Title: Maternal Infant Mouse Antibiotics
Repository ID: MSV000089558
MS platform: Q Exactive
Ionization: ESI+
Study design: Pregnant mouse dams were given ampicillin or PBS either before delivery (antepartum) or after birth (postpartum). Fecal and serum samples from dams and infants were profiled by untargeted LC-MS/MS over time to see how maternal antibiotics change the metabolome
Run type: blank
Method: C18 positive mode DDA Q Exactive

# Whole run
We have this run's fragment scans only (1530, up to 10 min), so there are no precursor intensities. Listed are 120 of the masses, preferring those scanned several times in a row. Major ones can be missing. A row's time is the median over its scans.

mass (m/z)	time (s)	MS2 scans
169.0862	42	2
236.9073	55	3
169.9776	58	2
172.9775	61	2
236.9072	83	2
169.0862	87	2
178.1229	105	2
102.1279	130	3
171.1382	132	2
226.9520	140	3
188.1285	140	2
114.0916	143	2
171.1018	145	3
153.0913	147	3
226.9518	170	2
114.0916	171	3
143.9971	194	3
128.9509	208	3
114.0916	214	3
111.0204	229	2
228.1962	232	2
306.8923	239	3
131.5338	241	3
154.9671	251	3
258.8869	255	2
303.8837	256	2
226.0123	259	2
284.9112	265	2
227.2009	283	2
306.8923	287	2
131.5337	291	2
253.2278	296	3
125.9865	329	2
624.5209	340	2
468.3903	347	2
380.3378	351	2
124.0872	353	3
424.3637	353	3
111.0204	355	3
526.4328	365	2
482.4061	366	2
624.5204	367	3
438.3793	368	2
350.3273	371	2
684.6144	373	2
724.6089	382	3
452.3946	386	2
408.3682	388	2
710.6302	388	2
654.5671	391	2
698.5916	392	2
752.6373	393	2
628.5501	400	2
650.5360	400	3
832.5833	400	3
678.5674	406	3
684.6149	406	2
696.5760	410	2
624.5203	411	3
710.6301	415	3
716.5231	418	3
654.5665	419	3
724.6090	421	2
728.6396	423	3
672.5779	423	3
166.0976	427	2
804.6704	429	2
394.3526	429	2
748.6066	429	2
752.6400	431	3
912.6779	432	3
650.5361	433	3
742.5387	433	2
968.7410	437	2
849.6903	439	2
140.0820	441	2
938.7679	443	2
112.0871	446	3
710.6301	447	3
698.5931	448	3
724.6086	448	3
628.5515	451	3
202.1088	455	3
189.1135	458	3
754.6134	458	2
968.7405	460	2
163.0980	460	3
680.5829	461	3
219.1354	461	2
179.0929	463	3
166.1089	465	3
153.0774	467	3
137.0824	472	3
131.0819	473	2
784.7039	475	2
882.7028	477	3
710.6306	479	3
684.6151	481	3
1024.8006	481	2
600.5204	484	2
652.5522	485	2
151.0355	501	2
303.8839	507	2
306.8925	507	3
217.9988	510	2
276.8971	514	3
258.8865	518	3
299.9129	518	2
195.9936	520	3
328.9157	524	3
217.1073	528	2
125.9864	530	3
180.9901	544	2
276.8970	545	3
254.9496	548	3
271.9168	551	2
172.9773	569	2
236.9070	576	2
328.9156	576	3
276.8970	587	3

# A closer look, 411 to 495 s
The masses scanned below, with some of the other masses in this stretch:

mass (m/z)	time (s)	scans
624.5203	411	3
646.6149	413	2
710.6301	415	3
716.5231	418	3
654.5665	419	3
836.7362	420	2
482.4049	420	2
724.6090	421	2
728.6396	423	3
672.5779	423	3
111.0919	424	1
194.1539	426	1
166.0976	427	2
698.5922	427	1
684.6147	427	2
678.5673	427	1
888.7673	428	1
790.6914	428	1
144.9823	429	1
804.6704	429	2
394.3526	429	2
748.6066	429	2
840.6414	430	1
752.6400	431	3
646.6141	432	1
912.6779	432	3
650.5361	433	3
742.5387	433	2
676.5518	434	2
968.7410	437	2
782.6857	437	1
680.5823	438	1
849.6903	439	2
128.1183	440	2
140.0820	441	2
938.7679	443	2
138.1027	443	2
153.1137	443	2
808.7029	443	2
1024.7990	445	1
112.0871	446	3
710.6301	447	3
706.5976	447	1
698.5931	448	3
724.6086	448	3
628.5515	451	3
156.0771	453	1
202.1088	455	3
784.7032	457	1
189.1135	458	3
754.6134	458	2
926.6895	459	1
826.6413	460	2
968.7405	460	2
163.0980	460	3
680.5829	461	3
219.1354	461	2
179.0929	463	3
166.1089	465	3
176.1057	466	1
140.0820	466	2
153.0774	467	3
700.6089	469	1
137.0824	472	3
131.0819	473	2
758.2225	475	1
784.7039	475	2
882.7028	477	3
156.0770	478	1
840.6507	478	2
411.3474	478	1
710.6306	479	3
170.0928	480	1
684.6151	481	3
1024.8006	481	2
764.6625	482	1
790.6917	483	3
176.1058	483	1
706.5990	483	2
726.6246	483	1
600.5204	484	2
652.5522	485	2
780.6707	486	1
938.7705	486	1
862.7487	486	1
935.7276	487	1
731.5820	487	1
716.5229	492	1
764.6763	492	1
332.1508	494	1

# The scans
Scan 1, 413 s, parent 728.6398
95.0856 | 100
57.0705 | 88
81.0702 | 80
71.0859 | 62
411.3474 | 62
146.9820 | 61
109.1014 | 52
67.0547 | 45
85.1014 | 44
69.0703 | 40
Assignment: Tentative composition C43H86NO7+. This ion alone may not settle the call. Estimated probability 0.68.

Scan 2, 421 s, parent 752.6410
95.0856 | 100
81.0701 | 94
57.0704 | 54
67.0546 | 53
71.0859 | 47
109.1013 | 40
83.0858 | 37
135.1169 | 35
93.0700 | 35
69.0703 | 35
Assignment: Tentative composition C45H86NO7+.

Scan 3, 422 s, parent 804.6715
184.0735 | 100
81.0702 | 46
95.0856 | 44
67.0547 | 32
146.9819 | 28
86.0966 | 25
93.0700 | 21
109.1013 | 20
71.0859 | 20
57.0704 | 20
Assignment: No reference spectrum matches. No formula scored well. Small ions: 95.0856 C7H11+, 93.0700 C7H9+, 86.0966 C5H12N+, 81.0702 C6H9+, 67.0547 C5H7+.

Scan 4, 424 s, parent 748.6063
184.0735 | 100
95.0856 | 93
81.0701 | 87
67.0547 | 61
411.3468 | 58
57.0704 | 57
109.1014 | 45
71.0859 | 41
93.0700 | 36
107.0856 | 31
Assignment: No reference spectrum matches. No formula scored well. Small ions: 109.1014 C8H13+, 95.0856 C7H11+, 81.0701 C6H9+, 67.0547 C5H7+, 57.0704 C4H9+.

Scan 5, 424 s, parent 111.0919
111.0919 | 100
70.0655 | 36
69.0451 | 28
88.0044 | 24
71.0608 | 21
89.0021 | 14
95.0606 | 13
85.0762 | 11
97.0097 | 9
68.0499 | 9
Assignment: Ion formula C6H11N2+; adduct and structure open. Estimated probability 1.00.

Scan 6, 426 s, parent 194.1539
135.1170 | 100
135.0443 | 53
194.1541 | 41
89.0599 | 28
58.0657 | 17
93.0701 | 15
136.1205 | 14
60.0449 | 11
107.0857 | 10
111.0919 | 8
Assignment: Ion C12H20NO+, likely [M+H]+ of C12H19NO; structure open. This scan alone may not settle the call. Estimated probability 0.83.

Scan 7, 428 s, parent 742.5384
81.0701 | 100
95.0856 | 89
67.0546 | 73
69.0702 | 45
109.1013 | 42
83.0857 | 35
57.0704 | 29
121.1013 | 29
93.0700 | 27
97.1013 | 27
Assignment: Ion formula C41H77NO8P+; adduct and structure open. Estimated probability 1.00. Class: Glycerophospholipids.

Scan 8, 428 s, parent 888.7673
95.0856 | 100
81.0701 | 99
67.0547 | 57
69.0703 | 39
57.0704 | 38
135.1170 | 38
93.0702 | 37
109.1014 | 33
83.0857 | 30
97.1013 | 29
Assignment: Ion C55H102NO7+, likely [M+NH4]+ of C55H98O7; structure open. Estimated probability 0.83. Class: Glycerolipids.

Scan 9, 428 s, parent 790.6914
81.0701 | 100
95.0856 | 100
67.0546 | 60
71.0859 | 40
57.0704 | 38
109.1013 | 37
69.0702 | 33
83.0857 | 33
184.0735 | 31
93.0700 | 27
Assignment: Formula only (level 4): C49H88O6, [M+NH4]+.

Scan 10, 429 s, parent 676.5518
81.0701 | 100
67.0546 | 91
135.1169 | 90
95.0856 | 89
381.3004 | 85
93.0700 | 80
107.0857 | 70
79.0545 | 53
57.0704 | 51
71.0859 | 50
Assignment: triacylglycerol; TG 38:4; C41H70O6; [M+NH4]+.

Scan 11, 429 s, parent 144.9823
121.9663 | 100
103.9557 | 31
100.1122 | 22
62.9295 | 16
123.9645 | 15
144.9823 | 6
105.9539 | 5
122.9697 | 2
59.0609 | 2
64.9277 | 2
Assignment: Reads as inorganic or metal-containing ion. Estimated probability 0.80.

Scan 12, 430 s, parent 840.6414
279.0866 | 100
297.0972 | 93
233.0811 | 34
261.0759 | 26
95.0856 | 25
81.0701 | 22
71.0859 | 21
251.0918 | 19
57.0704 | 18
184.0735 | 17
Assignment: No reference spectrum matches. No formula scored well. Small ions: 95.0856 C7H11+, 81.0701 C6H9+, 71.0859 C5H11+, 57.0704 C4H9+.

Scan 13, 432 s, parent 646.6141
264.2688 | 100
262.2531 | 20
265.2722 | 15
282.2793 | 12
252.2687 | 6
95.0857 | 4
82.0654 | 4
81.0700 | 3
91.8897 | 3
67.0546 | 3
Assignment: Lipid: Cer 18:1;O2/24:2 (C42H79NO3, [M+H]+). Double-bond positions are not determined.

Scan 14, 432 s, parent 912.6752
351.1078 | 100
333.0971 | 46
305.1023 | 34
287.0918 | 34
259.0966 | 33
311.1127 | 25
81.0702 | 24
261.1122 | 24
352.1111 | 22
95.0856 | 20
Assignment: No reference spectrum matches. No formula scored well. Small ions: 95.0856 C7H11+, 81.0702 C6H9+.

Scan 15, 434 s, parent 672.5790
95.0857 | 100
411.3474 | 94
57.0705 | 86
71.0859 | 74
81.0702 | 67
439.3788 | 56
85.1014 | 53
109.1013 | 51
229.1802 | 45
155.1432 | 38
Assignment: Ion formula C39H78NO7+; adduct and structure open. Estimated probability 0.92. Class: Glycerolipids.

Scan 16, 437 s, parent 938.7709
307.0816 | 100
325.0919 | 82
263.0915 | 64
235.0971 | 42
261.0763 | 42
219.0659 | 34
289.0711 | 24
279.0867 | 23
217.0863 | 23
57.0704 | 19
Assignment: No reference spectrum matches. No formula scored well. Small ions: 57.0704 C4H9+.

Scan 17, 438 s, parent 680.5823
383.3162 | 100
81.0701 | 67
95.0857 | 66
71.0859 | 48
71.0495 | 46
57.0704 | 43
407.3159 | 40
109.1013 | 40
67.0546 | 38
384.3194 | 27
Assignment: Ion C41H78NO6+, likely [M+NH4]+ of C41H74O6; structure open. Estimated probability 0.95. Class: Glycerolipids.

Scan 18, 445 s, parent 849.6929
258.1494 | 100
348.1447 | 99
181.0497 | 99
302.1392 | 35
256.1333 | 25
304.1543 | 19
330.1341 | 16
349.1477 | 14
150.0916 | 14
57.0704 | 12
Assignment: Tentative composition C53H94NaO6+. This ion alone may not settle the call. Some main peaks are unassigned, so the spectrum may be mixed.

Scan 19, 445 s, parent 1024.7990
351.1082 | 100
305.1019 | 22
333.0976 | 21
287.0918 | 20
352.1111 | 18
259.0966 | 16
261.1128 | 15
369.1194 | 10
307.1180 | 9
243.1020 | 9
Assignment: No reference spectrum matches. No formula scored well.

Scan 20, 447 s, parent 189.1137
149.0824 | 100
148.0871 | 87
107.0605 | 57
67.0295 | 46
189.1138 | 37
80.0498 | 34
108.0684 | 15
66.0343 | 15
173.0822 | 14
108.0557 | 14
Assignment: Tentative composition C10H13N4+. Estimated probability 0.69.

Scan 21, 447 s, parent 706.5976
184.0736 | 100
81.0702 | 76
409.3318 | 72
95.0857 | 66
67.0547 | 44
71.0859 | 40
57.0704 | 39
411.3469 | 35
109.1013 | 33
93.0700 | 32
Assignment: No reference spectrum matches. No formula scored well. Small ions: 95.0857 C7H11+, 81.0702 C6H9+, 71.0859 C5H11+, 67.0547 C5H7+, 57.0704 C4H9+.

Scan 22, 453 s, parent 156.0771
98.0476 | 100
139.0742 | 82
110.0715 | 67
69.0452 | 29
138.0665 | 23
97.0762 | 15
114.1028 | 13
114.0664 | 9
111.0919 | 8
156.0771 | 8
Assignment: Ion C6H10N3O2+, likely [M+H]+ of C6H9N3O2; structure open. Estimated probability 0.88.

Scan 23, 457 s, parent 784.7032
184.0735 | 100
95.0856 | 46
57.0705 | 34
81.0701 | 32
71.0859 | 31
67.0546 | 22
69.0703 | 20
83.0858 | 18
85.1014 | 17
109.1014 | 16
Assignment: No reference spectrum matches. No formula scored well. Small ions: 95.0856 C7H11+, 81.0701 C6H9+, 71.0859 C5H11+, 67.0546 C5H7+, 57.0705 C4H9+.

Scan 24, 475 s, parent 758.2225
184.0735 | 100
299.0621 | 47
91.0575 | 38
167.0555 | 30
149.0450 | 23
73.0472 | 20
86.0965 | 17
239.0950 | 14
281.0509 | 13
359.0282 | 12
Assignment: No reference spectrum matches. No formula scored well. Small ions: 86.0965 C5H12N+.

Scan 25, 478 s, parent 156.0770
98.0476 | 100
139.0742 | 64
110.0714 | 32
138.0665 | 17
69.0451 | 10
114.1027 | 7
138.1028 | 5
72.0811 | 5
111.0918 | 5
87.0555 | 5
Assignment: Ion C6H10N3O2+, likely [M+H]+ of C6H9N3O2; structure open. Estimated probability 0.88.

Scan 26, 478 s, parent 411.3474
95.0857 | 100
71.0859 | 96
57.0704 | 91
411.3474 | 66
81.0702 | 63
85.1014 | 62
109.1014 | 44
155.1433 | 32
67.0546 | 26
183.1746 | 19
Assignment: Ion formula C25H47O4+; adduct and structure open. Estimated probability 1.00. Class: Glycerolipids. May be an in-source fragment.

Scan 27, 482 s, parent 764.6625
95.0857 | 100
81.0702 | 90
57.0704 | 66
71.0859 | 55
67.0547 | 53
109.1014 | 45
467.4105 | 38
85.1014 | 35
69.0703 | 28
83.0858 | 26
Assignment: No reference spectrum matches. No formula scored well. Small ions: 95.0857 C7H11+, 81.0702 C6H9+, 71.0859 C5H11+, 67.0547 C5H7+, 57.0704 C4H9+.

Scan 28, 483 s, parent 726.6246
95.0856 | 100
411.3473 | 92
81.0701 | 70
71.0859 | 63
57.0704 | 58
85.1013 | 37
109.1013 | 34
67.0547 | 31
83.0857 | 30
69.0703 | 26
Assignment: Level 4: C43H83NO7 | [M+H]+.

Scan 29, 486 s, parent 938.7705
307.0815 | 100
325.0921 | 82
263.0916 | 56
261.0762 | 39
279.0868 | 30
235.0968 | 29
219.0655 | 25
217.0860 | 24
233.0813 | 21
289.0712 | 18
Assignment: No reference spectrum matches. No formula scored well.

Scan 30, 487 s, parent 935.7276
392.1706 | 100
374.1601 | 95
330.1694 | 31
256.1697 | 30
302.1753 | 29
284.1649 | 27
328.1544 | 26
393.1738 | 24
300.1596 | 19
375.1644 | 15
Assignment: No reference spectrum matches. No formula scored well.

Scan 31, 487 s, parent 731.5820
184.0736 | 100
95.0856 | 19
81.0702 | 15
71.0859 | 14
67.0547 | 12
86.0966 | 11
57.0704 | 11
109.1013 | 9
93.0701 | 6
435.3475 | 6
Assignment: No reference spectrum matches. No formula scored well. Small ions: 95.0856 C7H11+, 86.0966 C5H12N+, 81.0702 C6H9+, 71.0859 C5H11+, 67.0547 C5H7+.

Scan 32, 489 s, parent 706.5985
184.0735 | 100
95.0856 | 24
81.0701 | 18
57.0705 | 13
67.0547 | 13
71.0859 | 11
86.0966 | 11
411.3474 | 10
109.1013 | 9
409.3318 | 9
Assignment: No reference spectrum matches. No formula scored well. Small ions: 95.0856 C7H11+, 81.0701 C6H9+, 71.0859 C5H11+, 67.0547 C5H7+, 57.0705 C4H9+.

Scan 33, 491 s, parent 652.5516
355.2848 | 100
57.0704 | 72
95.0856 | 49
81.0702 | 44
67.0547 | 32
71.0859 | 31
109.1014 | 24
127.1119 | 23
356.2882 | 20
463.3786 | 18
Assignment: triacylglycerol; TG 36:2; C39H70O6; [M+NH4]+.

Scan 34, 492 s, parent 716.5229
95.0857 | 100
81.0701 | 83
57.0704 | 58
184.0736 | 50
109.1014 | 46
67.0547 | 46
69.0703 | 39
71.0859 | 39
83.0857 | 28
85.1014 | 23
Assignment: Ion formula C39H75NO8P+; adduct and structure open. Estimated probability 1.00. Class: Glycerophospholipids.

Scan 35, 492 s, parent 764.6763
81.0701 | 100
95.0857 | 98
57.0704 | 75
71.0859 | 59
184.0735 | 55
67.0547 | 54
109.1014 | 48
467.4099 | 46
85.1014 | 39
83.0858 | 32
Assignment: [M+NH4]+ of TG 44:2, C47H86O6 (rule-based lipid annotation).

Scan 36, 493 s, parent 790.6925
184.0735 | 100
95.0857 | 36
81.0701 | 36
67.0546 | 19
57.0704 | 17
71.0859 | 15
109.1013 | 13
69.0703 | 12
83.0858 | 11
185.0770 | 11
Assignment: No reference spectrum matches. No formula scored well. Small ions: 95.0857 C7H11+, 81.0701 C6H9+, 71.0859 C5H11+, 67.0546 C5H7+, 57.0704 C4H9+.

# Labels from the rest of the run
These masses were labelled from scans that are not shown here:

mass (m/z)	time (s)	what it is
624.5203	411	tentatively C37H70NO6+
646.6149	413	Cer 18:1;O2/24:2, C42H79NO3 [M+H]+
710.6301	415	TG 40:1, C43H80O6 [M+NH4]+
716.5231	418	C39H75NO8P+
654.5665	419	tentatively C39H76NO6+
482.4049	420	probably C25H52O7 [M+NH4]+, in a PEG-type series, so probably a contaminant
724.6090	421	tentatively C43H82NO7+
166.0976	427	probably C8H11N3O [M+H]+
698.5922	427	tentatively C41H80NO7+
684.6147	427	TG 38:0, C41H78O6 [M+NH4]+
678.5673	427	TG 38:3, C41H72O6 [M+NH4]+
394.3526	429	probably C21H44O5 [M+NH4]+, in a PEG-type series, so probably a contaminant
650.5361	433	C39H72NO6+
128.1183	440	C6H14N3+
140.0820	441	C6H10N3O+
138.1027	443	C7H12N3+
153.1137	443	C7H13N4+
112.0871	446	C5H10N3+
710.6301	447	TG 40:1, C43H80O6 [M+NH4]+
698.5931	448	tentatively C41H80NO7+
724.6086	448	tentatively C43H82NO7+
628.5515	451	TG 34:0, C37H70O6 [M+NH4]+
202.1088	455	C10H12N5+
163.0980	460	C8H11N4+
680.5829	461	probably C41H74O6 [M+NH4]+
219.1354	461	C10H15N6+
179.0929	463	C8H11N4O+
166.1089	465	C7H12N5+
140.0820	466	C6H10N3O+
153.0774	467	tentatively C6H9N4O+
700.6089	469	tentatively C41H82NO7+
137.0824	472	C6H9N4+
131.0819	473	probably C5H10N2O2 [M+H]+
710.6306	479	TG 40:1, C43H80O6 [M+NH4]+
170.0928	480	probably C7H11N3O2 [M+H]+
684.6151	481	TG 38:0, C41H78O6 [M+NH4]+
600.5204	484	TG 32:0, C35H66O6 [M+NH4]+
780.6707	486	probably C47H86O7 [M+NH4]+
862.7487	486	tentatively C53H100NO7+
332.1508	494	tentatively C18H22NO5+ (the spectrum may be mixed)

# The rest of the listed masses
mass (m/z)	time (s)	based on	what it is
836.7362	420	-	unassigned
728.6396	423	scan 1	tentatively C43H86NO7+
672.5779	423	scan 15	C39H78NO7+
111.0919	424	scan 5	C6H11N2+
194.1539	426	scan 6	probably C12H19NO [M+H]+
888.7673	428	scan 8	probably C55H98O7 [M+NH4]+
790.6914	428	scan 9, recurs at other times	probably C49H88O6 [M+NH4]+ (perhaps background, or a peak's tail)
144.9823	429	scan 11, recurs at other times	probably an inorganic or metal-containing ion (perhaps background, or a peak's tail)
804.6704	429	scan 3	unassigned
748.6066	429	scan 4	unassigned
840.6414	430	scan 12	unassigned
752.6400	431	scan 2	tentatively C45H86NO7+
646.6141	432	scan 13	Cer 18:1;O2/24:2, C42H79NO3 [M+H]+
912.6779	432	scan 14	unassigned
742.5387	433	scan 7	C41H77NO8P+
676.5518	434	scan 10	TG 38:4, C41H70O6 [M+NH4]+
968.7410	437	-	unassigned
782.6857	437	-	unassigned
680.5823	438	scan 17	probably C41H74O6 [M+NH4]+
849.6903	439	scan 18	tentatively C53H94NaO6+ (the spectrum may be mixed)
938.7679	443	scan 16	unassigned
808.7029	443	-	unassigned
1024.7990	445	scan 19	unassigned
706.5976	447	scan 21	unassigned
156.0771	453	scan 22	probably C6H9N3O2 [M+H]+
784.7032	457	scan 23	unassigned
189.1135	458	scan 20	tentatively C10H13N4+
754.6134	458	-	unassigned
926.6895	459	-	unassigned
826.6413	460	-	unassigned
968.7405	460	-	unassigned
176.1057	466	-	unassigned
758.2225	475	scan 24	unassigned
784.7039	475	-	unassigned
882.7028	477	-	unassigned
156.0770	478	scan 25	probably C6H9N3O2 [M+H]+
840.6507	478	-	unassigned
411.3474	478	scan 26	C25H47O4+
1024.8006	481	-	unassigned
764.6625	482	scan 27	unassigned
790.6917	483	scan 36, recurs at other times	unassigned (perhaps background, or a peak's tail)
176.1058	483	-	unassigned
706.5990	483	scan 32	unassigned
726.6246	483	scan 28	probably C43H83NO7 [M+H]+
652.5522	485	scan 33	TG 36:2, C39H70O6 [M+NH4]+
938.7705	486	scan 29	unassigned
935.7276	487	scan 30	unassigned
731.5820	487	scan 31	unassigned
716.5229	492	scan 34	C39H75NO8P+
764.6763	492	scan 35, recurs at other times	TG 44:2, C47H86O6 [M+NH4]+ (perhaps background, or a peak's tail)